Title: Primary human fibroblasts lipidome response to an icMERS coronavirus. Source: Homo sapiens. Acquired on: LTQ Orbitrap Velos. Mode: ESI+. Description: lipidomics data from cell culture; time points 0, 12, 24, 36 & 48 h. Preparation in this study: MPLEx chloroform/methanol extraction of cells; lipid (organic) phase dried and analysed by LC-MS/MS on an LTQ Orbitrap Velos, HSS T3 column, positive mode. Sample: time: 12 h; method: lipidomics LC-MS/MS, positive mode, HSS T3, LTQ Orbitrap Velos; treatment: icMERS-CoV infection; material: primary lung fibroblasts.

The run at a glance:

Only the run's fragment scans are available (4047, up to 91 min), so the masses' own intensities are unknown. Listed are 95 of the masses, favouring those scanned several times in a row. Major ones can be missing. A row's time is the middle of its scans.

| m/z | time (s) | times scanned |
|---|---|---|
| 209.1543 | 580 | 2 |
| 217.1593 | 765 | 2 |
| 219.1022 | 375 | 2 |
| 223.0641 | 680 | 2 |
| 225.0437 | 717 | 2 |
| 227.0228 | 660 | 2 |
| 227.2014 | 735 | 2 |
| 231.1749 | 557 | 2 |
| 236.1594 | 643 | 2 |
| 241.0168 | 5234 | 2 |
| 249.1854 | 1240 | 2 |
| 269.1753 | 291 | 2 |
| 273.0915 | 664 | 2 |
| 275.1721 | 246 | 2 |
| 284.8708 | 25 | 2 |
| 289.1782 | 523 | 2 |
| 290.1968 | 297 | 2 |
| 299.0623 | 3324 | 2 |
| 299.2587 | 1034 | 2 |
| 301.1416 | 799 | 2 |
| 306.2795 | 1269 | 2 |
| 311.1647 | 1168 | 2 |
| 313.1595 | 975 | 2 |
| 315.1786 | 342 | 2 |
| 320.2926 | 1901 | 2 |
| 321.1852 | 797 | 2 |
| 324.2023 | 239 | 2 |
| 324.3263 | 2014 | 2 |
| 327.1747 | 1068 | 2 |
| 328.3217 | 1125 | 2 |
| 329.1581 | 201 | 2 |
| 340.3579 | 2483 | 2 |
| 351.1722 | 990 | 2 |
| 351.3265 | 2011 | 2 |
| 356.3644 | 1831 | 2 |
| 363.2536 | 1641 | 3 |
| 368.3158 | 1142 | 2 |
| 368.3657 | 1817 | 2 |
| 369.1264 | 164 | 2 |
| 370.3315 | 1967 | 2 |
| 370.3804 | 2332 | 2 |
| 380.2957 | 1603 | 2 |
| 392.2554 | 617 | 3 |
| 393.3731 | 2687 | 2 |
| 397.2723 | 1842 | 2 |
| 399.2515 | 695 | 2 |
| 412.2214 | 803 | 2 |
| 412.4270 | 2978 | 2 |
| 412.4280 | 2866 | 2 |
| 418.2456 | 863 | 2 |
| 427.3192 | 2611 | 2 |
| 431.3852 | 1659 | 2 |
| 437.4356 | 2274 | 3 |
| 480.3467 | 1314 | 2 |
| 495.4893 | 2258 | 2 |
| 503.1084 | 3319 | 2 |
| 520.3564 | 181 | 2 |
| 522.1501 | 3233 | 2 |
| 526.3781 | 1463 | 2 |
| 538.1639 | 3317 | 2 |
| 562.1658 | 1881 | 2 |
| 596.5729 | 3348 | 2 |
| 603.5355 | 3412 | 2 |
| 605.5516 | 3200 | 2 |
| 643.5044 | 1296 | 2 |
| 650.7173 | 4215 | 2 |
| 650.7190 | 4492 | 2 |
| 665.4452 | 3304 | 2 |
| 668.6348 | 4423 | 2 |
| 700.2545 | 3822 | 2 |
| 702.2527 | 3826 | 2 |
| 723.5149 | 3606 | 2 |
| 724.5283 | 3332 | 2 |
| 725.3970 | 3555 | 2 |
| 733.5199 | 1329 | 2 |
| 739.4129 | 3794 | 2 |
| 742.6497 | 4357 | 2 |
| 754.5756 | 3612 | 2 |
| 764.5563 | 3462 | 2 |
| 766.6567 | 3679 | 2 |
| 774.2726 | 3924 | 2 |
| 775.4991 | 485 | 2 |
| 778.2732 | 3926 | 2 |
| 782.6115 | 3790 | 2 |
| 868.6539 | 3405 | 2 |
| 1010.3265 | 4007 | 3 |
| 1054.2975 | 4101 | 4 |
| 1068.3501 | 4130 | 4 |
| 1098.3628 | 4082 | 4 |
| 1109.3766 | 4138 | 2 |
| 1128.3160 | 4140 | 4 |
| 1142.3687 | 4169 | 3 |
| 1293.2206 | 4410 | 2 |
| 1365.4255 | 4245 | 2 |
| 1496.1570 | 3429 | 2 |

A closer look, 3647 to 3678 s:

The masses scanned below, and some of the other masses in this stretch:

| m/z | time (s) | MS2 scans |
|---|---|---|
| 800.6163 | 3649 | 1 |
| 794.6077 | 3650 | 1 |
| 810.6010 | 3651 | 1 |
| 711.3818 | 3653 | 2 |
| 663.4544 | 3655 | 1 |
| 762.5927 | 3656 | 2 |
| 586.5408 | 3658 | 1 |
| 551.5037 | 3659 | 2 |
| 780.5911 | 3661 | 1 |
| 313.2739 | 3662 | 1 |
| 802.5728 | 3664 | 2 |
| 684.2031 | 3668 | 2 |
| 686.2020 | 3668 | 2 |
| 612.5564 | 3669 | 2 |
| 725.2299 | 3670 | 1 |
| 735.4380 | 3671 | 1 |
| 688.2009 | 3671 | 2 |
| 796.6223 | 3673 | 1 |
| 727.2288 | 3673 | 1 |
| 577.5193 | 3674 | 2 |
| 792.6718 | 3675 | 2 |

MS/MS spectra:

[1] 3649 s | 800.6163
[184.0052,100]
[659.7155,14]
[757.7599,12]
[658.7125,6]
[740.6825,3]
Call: Tentative composition C45H87NO8P+. This scan alone may not settle the call. Some main peaks are unassigned, so the spectrum may be mixed.

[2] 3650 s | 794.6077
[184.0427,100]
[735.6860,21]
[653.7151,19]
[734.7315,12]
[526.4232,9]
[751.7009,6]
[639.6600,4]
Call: Tentative composition C46H85NO7P+. This scan alone may not settle the call.

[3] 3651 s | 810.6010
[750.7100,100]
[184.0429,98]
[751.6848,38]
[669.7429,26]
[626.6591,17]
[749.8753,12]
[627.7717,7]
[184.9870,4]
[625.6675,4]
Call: Tentative composition C46H85NO8P+. Some main peaks are unassigned, so the spectrum may be mixed.

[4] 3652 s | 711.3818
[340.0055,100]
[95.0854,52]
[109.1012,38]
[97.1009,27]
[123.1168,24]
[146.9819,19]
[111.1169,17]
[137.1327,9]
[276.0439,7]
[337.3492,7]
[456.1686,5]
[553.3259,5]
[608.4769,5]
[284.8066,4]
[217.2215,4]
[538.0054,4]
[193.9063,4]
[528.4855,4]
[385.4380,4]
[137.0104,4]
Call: Fragments with one fitting formula: 137.1327 C10H17+, 123.1168 C9H15+, 111.1169 C8H15+, 109.1012 C8H13+, 97.1009 C7H13+, 95.0854 C7H11+.

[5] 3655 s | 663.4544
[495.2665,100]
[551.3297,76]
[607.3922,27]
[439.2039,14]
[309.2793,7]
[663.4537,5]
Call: [M+H]+ of C42H63O4P, probably Tris(2,4-di-tert-butylphenyl)phosphate, CC(C)(C)c1ccc(OP(=O)(Oc2ccc(C(C)(C)C)cc2C(C)(C)C)Oc2ccc(C(C)(C)C)cc2C(C)(C)C)c(C(C)(C)C)c1. Class: Organic phosphoric acids and derivatives.
Structure candidates for C42H63O4P [M+H]+, most likely first:
- 0.80 Tris(2,4-di-tert-butylphenyl)phosphate, CC(C)(C)c1ccc(OP(=O)(Oc2ccc(C(C)(C)C)cc2C(C)(C)C)Oc2ccc(C(C)(C)C)cc2C(C)(C)C)c(C(C)(C)C)c1
- 0.04 tris(3,5-ditert-butylphenyl) phosphate, CC(C)(C)c1cc(OP(=O)(Oc2cc(C(C)(C)C)cc(C(C)(C)C)c2)Oc2cc(C(C)(C)C)cc(C(C)(C)C)c2)cc(C(C)(C)C)c1
- 0.16 other
Fragment ions:
- 663.4537 = C42H64O4P+ (precursor)
- 607.3922 = C38H56O4P+ (C4H8 lost)
- 551.3297 = C34H48O4P+
- 495.2665 = C30H40O4P+
- 439.2039 = C26H32O4P+

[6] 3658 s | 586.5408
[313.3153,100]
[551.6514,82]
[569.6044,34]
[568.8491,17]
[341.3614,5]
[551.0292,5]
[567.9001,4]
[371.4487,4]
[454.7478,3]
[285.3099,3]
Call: Tentative composition C35H72NO5+. This scan alone may not settle the call. Some main peaks are unassigned, so the spectrum may be mixed.

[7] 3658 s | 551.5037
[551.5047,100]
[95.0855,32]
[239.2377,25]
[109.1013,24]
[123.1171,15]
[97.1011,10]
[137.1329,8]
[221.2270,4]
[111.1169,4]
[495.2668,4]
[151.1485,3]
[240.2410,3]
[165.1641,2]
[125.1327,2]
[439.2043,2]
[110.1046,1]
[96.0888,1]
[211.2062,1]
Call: Composition C35H67O4+; not identified further. Class: Glycerolipids.
Fragment ions:
- 551.5047 = C35H67O4+ (precursor)
- 239.2377 = C16H31O+
- 221.2270 = C16H29+
- 165.1641 = C12H21+
- 151.1485 = C11H19+
- 137.1329 = C10H17+
- 125.1327 = C9H17+
- 123.1171 = C9H15+
- 111.1169 = C8H15+
- 109.1013 = C8H13+
- 97.1011 = C7H13+
- 95.0855 = C7H11+

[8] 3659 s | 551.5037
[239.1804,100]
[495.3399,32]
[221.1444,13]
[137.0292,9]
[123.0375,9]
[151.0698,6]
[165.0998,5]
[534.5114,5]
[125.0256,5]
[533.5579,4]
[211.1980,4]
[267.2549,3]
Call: Composition C35H67O4+; not identified further. Class: Glycerolipids. This scan alone may not settle the call.
Fragment ions:
- 239.1804 = C18H23+

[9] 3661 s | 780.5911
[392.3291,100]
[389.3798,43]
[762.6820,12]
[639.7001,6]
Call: Tentative composition C45H83NO7P+.
Fragment ions:
- 392.3291 = C21H47NO3P+
- 389.3798 = C27H49O+

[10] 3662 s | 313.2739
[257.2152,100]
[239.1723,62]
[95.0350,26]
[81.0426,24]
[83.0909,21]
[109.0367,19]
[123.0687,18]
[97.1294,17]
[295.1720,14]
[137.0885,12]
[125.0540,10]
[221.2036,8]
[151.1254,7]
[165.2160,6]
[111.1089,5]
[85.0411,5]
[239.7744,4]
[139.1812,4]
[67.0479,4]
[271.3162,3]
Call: Tentative composition C19H37O3+. This scan alone may not settle the call. Some main peaks are unassigned, so the spectrum may be mixed.

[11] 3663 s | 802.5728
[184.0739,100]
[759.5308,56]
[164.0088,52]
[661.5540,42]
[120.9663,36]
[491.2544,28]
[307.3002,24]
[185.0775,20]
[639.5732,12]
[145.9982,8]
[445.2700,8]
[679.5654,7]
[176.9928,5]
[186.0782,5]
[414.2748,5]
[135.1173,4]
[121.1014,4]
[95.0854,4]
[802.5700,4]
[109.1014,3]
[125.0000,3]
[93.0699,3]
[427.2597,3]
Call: Tentative composition C45H82NNaO7P+. Class: Glycerophospholipids.
Fragment ions:
- 802.5700 = C45H82NNaO7P+ (precursor)
- 759.5308 = C43H77NaO7P+ (C2H5N lost)
- 639.5732 = C43H75O3+
- 491.2544 = C25H41NaO6P+
- 414.2748 = C20H42NNaO4P+
- 307.3002 = C21H39O+
- 176.9928 = C3H7NaO5P+
- 164.0088 = C2H8NNaO4P+
- 145.9982 = C2H6NNaO3P+
- 135.1173 = C10H15+
- 121.1014 = C9H13+
- 95.0854 = C7H11+

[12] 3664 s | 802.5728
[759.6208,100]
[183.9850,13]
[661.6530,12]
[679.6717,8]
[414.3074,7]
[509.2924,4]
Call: Tentative composition C45H82NNaO7P+. This scan alone may not settle the call. Some main peaks are unassigned, so the spectrum may be mixed.

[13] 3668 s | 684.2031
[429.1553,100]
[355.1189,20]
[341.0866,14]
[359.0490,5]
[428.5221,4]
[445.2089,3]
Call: Likely siloxane background ion. This scan alone may not settle the call.

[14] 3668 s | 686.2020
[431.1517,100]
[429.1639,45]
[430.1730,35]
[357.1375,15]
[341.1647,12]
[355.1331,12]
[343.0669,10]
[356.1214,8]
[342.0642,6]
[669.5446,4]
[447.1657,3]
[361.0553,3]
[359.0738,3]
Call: Likely siloxane background ion. This scan alone may not settle the call.

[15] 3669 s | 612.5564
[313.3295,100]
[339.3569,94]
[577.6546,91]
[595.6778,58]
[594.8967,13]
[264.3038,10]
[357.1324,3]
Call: Tentative composition C37H74NO5+. Some main peaks are unassigned, so the spectrum may be mixed.

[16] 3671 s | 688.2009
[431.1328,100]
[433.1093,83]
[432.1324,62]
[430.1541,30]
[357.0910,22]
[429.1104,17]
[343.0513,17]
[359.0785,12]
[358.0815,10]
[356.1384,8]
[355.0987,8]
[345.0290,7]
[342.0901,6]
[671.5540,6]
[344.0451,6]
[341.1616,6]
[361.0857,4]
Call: Tentative formulas, best first: C29H39NO16P+, score 0.12.

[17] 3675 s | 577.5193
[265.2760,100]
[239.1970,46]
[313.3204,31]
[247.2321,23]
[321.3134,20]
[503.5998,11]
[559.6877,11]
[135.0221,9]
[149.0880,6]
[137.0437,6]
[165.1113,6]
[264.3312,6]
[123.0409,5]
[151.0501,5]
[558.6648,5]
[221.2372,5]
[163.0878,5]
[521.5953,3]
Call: Composition C37H69O4+; not identified further. This scan alone may not settle the call. Some main peaks are unassigned, so the spectrum may be mixed.

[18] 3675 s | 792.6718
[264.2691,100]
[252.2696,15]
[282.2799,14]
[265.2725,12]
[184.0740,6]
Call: A weak lead: HexCer 42:2;O2, C48H91NO8, [M+H-H2O]+.
Fragment ions:
- 282.2799 = C18H36NO+
- 264.2691 = C18H34N+
- 252.2696 = C17H34N+

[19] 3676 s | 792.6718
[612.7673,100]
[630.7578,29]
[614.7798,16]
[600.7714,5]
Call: Composition C48H90NO7+; not identified further. This scan alone may not settle the call. Some main peaks are unassigned, so the spectrum may be mixed.

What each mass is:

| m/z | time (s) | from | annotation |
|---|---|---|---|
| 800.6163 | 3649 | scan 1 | tentatively C45H87NO8P+ (the spectrum may be mixed) |
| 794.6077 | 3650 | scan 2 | tentatively C46H85NO7P+ |
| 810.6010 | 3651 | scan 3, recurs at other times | tentatively C46H85NO8P+ (the spectrum may be mixed) (perhaps background, or a peak's tail) |
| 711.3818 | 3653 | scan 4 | unknown |
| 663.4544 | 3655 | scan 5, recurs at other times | likely Tris(2,4-di-tert-butylphenyl)phosphate, C42H63O4P [M+H]+, usually a lab contaminant (perhaps background, or a peak's tail) |
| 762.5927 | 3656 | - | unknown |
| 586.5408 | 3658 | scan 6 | tentatively C35H72NO5+ (the spectrum may be mixed) |
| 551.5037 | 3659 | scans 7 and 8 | C35H67O4+ |
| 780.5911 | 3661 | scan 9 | tentatively C45H83NO7P+ |
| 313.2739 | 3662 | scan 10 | tentatively C19H37O3+ (the spectrum may be mixed) |
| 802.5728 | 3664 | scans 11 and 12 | tentatively C45H82NNaO7P+ |
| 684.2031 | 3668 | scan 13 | probably a siloxane background ion |
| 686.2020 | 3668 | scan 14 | probably a siloxane background ion |
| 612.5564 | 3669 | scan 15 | tentatively C37H74NO5+ (the spectrum may be mixed) |
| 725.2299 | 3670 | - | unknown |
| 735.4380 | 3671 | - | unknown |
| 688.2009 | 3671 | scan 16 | unknown |
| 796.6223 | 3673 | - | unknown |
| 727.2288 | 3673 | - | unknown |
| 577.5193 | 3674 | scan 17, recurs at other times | probably C37H69O4+ (the spectrum may be mixed) (perhaps background, or a peak's tail) |
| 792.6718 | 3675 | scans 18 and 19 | tentatively HexCer 42:2;O2, C48H91NO8 [M+H-H2O]+ |